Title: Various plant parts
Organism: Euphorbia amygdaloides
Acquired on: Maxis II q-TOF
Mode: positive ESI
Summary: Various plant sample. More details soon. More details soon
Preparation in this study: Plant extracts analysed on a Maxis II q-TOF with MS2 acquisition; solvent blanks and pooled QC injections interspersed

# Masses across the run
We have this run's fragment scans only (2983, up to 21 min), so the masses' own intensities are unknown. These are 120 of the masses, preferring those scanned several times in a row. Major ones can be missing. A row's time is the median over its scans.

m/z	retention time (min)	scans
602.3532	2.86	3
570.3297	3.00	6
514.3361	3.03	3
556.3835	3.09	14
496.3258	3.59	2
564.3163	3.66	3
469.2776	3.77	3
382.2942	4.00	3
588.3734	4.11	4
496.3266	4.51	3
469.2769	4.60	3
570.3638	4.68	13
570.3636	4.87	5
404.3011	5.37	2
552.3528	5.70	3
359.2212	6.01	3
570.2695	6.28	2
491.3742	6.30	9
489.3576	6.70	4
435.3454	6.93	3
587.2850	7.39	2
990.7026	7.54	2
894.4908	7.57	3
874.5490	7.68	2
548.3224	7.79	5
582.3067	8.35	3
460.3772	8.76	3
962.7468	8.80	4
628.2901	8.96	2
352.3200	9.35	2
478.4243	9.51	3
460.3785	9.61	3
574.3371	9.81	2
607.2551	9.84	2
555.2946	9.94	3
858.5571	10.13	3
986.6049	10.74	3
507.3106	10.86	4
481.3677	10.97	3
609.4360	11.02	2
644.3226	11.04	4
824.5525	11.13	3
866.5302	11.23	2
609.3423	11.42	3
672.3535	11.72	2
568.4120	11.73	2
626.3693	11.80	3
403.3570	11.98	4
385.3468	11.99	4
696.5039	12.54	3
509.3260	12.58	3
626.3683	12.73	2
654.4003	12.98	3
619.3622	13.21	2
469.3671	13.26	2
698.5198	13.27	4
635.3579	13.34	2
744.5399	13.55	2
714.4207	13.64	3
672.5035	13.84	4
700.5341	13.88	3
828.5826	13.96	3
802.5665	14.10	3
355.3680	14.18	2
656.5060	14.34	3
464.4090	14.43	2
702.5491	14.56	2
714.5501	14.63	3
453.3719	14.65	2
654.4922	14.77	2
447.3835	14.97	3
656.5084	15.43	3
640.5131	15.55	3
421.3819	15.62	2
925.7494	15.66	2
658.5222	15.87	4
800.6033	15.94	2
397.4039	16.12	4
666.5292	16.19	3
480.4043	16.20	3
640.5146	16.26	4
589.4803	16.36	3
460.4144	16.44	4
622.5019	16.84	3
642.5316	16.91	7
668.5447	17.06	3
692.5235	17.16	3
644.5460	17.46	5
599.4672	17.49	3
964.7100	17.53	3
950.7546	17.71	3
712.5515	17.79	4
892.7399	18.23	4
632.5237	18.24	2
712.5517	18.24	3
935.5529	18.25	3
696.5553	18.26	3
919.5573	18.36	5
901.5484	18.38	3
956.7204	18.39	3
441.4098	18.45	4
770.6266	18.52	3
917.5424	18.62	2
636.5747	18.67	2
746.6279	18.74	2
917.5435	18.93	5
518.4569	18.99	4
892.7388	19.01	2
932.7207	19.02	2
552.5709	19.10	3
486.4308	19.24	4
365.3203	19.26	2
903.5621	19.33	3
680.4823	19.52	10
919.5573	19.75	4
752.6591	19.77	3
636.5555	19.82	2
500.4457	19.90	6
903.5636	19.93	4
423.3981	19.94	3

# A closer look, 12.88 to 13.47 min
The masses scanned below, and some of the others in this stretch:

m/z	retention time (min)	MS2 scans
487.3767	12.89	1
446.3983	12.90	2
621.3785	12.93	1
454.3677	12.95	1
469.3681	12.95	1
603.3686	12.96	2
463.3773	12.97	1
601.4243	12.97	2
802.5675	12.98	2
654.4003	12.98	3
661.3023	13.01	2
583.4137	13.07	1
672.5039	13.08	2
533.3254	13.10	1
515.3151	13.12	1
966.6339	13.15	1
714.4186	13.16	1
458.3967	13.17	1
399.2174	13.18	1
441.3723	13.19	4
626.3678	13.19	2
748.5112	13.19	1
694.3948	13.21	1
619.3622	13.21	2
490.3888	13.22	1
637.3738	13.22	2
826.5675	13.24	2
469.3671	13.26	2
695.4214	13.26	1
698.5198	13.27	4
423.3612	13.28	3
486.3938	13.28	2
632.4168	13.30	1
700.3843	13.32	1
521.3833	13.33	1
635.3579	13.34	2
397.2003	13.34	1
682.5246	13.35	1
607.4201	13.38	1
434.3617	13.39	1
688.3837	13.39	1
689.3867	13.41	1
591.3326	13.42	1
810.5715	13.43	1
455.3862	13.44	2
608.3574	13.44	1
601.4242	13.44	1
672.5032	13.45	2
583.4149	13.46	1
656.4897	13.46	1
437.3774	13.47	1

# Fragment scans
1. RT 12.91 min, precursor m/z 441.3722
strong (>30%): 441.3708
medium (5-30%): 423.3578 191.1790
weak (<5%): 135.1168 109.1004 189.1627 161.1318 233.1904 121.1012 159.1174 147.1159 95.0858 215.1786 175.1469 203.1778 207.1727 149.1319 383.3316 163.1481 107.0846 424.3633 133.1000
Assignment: Ion formula C30H49O2+; adduct and structure open. Likely class: Prenol lipids.
Peaks: 95.0858: C7H11+; 107.0846: C8H11+; 109.1004: C8H13+; 135.1168: C10H15+; 147.1159: C11H15+; 149.1319: C11H17+; 163.1481: C12H19+; 175.1469: C13H19+; 189.1627: C14H21+; 191.1790: C14H23+; 203.1778: C15H23+; 207.1727: C14H23O+; 215.1786: C16H23+; 423.3578: C30H47O+; 441.3708: C30H49O2+ (precursor)

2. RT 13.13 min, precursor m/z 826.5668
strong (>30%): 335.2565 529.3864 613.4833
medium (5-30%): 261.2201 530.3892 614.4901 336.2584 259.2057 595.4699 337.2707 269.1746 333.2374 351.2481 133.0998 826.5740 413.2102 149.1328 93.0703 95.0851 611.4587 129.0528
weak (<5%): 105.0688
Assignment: Small ions: 95.0851 C7H11+. Formula: undetermined. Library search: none.

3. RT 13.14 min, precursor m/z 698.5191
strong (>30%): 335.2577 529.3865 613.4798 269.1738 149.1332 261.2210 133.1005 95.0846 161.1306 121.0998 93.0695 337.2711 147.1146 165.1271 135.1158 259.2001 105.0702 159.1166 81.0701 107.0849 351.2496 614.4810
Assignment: Small ions: 165.1271 C11H17O+, 159.1166 C12H15+, 135.1158 C10H15+, 107.0849 C8H11+, 95.0846 C7H11+, 93.0695 C7H9+, 81.0701 C6H9+. Formula: undetermined. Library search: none.

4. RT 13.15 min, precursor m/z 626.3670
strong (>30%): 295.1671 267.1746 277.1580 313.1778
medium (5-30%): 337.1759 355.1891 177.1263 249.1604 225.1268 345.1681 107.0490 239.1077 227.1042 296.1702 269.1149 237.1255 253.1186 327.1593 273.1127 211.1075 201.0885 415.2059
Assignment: Ion C36H52NO8+, likely [M+NH4]+ of C36H48O8; structure open.
Peaks: 107.0490: C7H7O+; 177.1263: C12H17O+; 225.1268: C16H17O+; 237.1255: C17H17O+; 269.1149: C17H17O3+; 277.1580: C20H21O+; 295.1671: C20H23O2+; 313.1778: C20H25O3+; 345.1681: C20H25O5+; 355.1891: C22H27O4+

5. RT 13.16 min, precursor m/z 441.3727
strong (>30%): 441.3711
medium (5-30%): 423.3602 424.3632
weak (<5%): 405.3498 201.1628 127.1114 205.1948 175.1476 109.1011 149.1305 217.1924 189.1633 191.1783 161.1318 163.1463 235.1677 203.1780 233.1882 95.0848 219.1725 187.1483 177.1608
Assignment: Ion formula C30H49O2+; adduct and structure open.
Peaks: 95.0848: C7H11+; 109.1011: C8H13+; 127.1114: C8H15O+; 163.1463: C12H19+; 175.1476: C13H19+; 189.1633: C14H21+; 191.1783: C14H23+; 201.1628: C15H21+; 203.1780: C15H23+; 205.1948: C15H25+; 219.1725: C15H23O+; 233.1882: C16H25O+; 235.1677: C15H23O2+; 405.3498: C30H45+; 423.3602: C30H47O+; 441.3711: C30H49O2+ (precursor)

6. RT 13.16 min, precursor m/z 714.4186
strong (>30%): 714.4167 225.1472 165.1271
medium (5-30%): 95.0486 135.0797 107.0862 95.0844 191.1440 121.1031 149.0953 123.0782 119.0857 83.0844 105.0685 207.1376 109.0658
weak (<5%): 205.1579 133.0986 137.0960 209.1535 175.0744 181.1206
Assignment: Small ions: 165.1271 C11H17O+, 149.0953 C10H13O+, 137.0960 C9H13O+, 135.0797 C9H11O+, 105.0685 C8H9+, 95.0844 C7H11+, 95.0486 C6H7O+, 83.0844 C6H11+. Formula: undetermined. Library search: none.

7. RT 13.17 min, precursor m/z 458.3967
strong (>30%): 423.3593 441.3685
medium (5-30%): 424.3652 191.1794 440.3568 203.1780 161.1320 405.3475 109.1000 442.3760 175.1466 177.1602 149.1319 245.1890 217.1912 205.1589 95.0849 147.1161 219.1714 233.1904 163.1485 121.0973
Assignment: Ion C30H52NO2+, likely [M+NH4]+ of C30H48O2; structure open.
Peaks: 95.0849: C7H11+; 109.1000: C8H13+; 147.1161: C11H15+; 149.1319: C11H17+; 175.1466: C13H19+; 191.1794: C14H23+; 203.1780: C15H23+; 245.1890: C17H25O+; 405.3475: C30H45+; 423.3593: C30H47O+; 441.3685: C30H49O2+; 442.3760: C30H50O2+•

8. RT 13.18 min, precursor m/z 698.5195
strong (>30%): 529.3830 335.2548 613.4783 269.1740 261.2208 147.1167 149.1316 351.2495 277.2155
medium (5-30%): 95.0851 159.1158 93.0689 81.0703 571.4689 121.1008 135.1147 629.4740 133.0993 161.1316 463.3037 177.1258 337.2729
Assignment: Small ions: 159.1158 C12H15+, 149.1316 C11H17+, 147.1167 C11H15+, 95.0851 C7H11+, 93.0689 C7H9+. Formula: undetermined. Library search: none.

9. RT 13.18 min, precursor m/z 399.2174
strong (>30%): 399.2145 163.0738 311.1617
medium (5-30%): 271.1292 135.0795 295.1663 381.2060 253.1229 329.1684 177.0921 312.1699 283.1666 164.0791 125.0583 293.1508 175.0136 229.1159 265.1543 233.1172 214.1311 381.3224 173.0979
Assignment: Neutral losses: H2O to 381.2060. Small ions: 135.0795 C9H11O+. Formula: undetermined. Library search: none.

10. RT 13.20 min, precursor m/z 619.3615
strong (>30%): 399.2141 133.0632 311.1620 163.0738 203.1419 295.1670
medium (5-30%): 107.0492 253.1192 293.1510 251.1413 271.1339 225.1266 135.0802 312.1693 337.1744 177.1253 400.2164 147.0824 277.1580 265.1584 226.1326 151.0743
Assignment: Small ions: 135.0802 C9H11O+, 107.0492 C7H7O+. Formula: undetermined. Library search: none.

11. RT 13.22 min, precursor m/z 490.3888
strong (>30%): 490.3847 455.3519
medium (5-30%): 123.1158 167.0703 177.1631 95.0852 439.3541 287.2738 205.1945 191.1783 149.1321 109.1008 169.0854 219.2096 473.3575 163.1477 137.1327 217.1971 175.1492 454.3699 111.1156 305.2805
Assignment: Best ion formula, uncertain: C30H52NO4+.
Peaks: 95.0852: C7H11+; 109.1008: C8H13+; 111.1156: C8H15+; 123.1158: C9H15+; 137.1327: C10H17+; 149.1321: C11H17+; 163.1477: C12H19+; 167.0703: C9H11O3+; 169.0854: C9H13O3+; 177.1631: C13H21+; 191.1783: C14H23+; 205.1945: C15H25+; 219.2096: C16H27+; 490.3847: C30H52NO4+ (precursor)

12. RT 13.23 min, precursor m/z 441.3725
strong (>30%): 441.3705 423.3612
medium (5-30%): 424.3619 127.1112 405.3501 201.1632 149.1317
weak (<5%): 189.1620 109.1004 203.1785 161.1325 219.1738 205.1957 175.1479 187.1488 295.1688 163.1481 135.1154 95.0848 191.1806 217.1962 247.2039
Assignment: Ion formula C30H49O2+; adduct and structure open. Likely class: Prenol lipids.
Peaks: 95.0848: C7H11+; 109.1004: C8H13+; 127.1112: C8H15O+; 135.1154: C10H15+; 149.1317: C11H17+; 163.1481: C12H19+; 175.1479: C13H19+; 189.1620: C14H21+; 201.1632: C15H21+; 203.1785: C15H23+; 219.1738: C15H23O+; 247.2039: C17H27O+; 405.3501: C30H45+; 423.3612: C30H47O+; 441.3705: C30H49O2+ (precursor)

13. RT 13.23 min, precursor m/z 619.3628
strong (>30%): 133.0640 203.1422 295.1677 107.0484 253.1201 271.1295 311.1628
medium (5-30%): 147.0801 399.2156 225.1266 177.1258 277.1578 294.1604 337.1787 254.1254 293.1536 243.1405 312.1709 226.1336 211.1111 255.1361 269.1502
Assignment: Small ions: 107.0484 C7H7O+. Formula: undetermined. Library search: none.

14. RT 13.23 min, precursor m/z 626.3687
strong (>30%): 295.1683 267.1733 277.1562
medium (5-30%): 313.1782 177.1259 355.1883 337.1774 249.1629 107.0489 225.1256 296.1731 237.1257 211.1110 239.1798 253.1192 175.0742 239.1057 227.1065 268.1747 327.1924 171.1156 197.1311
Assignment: Ion C36H52NO8+, likely [M+NH4]+ of C36H48O8; structure open.
Peaks: 107.0489: C7H7O+; 171.1156: C13H15+; 175.0742: C11H11O2+; 177.1259: C12H17O+; 197.1311: C15H17+; 211.1110: C15H15O+; 225.1256: C16H17O+; 237.1257: C17H17O+; 239.1057: C16H15O2+; 249.1629: C19H21+; 267.1733: C19H23O+; 277.1562: C20H21O+; 295.1683: C20H23O2+; 313.1782: C20H25O3+; 327.1924: C21H27O3+; 337.1774: C22H25O3+; 355.1883: C22H27O4+

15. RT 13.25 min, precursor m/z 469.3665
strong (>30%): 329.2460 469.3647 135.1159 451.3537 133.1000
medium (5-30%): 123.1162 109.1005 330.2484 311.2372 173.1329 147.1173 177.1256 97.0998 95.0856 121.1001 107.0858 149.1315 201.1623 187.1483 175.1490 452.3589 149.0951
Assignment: Ion formula C31H49O3+; adduct and structure open.
Peaks: 95.0856: C7H11+; 97.0998: C7H13+; 107.0858: C8H11+; 109.1005: C8H13+; 123.1162: C9H15+; 135.1159: C10H15+; 149.0951: C10H13O+; 149.1315: C11H17+; 177.1256: C12H17O+; 201.1623: C15H21+; 329.2460: C22H33O2+; 451.3537: C31H47O2+; 469.3647: C31H49O3+ (precursor)

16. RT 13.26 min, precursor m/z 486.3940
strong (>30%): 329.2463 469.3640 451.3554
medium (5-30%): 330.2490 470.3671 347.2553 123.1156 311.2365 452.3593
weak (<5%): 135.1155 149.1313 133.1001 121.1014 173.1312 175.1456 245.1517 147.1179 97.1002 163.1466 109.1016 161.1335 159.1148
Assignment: Ion formula C31H52NO3+; adduct and structure open.
Peaks: 123.1156: C9H15+; 135.1155: C10H15+; 149.1313: C11H17+; 311.2365: C22H31O+; 329.2463: C22H33O2+; 347.2553: C22H35O3+; 451.3554: C31H47O2+; 469.3640: C31H49O3+

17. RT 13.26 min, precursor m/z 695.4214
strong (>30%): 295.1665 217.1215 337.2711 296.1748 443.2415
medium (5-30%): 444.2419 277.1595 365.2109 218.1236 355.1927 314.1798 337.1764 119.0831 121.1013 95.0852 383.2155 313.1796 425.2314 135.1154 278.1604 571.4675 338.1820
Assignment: Small ions: 135.1154 C10H15+, 95.0852 C7H11+. Formula: undetermined. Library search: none.

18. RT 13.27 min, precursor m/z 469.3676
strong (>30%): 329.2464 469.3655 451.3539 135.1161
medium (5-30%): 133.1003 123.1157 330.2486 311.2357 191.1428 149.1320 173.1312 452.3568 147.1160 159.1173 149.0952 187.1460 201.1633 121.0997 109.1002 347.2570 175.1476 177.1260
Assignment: Ion formula C31H49O3+; adduct and structure open.
Peaks: 109.1002: C8H13+; 123.1157: C9H15+; 135.1161: C10H15+; 147.1160: C11H15+; 149.0952: C10H13O+; 149.1320: C11H17+; 173.1312: C13H17+; 175.1476: C13H19+; 177.1260: C12H17O+; 191.1428: C13H19O+; 201.1633: C15H21+; 311.2357: C22H31O+; 329.2464: C22H33O2+; 347.2570: C22H35O3+; 451.3539: C31H47O2+; 469.3655: C31H49O3+ (precursor)

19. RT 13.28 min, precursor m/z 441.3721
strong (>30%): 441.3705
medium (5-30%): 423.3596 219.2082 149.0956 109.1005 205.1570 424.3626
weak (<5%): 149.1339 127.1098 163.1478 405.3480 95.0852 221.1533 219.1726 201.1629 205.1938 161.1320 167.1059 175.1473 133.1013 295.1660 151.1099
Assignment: Ion C30H49O2+, likely [M+H]+ of C30H48O2; structure open.
Structure candidates, most likely first: Protopanaxatriol, CC(C)=CCCC(C)(O)C1CCC2(C)C1C(O)CC1C3(C)CCC(O)C(C)(C)C3C(O)CC12C as [M+H-2H2O]+, p=0.16; Soyaspongenol C, CC1(C)C=CC2(C)CCC3(C)C(=CCC4C5(C)CCC(O)C(C)(CO)C5CCC43C)C2C1 as [M+H]+, p=0.07; Daturaolone, CC1(C)CCC2(C)CCC3(C)C(=CCC4C5(C)CCC(=O)C(C)(C)C5C(O)CC43C)C2C1 as [M+H]+, p=0.05; not listed, p=0.72
Peaks: 95.0852: C7H11+; 109.1005: C8H13+; 149.0956: C10H13O+; 151.1099: C10H15O+; 163.1478: C12H19+; 167.1059: C10H15O2+; 175.1473: C13H19+; 201.1629: C15H21+; 205.1570: C14H21O+; 205.1938: C15H25+; 219.1726: C15H23O+; 221.1533: C14H21O2+; 405.3480: C30H45+; 423.3596: C30H47O+; 441.3705: C30H49O2+ (precursor)

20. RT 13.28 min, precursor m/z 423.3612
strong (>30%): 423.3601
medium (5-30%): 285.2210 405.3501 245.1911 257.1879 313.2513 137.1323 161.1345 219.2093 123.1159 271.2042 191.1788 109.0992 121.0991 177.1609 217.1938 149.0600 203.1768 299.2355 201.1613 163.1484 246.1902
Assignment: Ion formula C30H47O+; adduct and structure open.
Peaks: 123.1159: C9H15+; 137.1323: C10H17+; 191.1788: C14H23+; 217.1938: C16H25+; 219.2093: C16H27+; 257.1879: C18H25O+; 271.2042: C19H27O+; 285.2210: C20H29O+; 299.2355: C21H31O+; 313.2513: C22H33O+; 405.3501: C30H45+; 423.3601: C30H47O+ (precursor)

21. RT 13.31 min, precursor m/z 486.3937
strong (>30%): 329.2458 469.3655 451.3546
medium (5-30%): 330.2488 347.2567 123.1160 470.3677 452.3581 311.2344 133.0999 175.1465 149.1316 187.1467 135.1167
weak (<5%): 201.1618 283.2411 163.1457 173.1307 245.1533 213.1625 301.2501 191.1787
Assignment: Ion C31H52NO3+, likely [M+NH4]+ of C31H48O3; structure open.
Peaks: 123.1160: C9H15+; 135.1167: C10H15+; 149.1316: C11H17+; 175.1465: C13H19+; 187.1467: C14H19+; 311.2344: C22H31O+; 329.2458: C22H33O2+; 347.2567: C22H35O3+; 451.3546: C31H47O2+; 469.3655: C31H49O3+

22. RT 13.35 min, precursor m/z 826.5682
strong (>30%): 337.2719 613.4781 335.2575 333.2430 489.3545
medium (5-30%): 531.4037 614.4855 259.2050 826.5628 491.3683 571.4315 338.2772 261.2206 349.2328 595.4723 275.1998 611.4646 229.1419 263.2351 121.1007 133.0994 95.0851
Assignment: Small ions: 95.0851 C7H11+. Formula: undetermined. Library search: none.

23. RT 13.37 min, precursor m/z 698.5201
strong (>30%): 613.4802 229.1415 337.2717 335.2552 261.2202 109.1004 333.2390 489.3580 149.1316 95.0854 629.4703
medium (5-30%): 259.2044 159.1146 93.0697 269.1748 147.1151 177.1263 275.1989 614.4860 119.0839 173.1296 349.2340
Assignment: Small ions: 149.1316 C11H17+, 109.1004 C8H13+, 95.0854 C7H11+, 93.0697 C7H9+. Formula: undetermined. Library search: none.

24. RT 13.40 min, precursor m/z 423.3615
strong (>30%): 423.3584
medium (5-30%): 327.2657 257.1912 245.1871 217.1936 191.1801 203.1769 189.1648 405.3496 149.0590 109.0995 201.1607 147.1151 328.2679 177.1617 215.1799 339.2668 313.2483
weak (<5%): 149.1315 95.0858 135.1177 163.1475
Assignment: Ion formula C30H47O+; adduct and structure open. This scan alone may not settle the call.

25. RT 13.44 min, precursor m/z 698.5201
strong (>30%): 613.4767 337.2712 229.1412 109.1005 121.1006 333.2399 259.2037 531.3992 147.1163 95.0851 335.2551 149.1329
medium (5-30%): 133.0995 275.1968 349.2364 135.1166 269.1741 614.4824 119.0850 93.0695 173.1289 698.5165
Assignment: Small ions: 147.1163 C11H15+, 135.1166 C10H15+, 119.0850 C9H11+, 109.1005 C8H13+, 95.0851 C7H11+, 93.0695 C7H9+. Formula: undetermined. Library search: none.

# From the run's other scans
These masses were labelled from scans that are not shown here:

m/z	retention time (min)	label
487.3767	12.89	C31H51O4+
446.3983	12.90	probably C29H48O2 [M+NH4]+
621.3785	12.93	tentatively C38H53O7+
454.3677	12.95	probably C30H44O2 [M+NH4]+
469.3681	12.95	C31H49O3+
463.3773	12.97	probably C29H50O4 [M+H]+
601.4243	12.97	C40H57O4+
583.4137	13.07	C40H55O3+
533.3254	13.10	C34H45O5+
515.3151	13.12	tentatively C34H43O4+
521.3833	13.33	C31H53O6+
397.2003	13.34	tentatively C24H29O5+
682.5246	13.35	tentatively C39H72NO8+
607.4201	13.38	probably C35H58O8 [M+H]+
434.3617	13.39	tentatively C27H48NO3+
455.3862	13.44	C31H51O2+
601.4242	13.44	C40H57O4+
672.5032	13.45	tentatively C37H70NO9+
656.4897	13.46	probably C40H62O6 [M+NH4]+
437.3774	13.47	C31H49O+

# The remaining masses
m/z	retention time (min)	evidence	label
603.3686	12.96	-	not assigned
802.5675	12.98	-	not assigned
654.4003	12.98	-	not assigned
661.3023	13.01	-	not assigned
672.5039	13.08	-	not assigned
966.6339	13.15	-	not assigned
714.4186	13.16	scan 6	not assigned
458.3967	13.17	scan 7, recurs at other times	probably C30H48O2 [M+NH4]+ (perhaps background, or a peak's tail)
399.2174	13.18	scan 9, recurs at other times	not assigned (perhaps background, or a peak's tail)
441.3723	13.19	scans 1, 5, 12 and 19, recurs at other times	probably C30H48O2 [M+H]+ (perhaps background, or a peak's tail)
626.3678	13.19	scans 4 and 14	probably C36H48O8 [M+NH4]+
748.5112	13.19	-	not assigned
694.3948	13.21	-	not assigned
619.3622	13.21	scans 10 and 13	not assigned
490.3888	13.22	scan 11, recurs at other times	tentatively C30H52NO4+ (perhaps background, or a peak's tail)
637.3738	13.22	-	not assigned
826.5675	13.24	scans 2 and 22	not assigned
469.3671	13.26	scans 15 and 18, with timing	probably [M+H]+ of the molecule that gives 486.3938 (C31H48O3)
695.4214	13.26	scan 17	not assigned
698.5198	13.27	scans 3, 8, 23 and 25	not assigned
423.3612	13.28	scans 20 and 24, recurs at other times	C30H47O+ (perhaps background, or a peak's tail)
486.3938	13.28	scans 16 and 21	probably C31H48O3 [M+NH4]+
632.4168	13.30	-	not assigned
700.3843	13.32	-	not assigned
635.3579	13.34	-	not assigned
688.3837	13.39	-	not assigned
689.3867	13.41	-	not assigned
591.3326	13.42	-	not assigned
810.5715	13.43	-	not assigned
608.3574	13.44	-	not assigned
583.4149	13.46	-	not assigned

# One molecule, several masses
- At 13.28 min, 2 masses probably come from one molecule, C31H48O3: 486.3938 [M+NH4]+ and 469.3671 [M+H]+.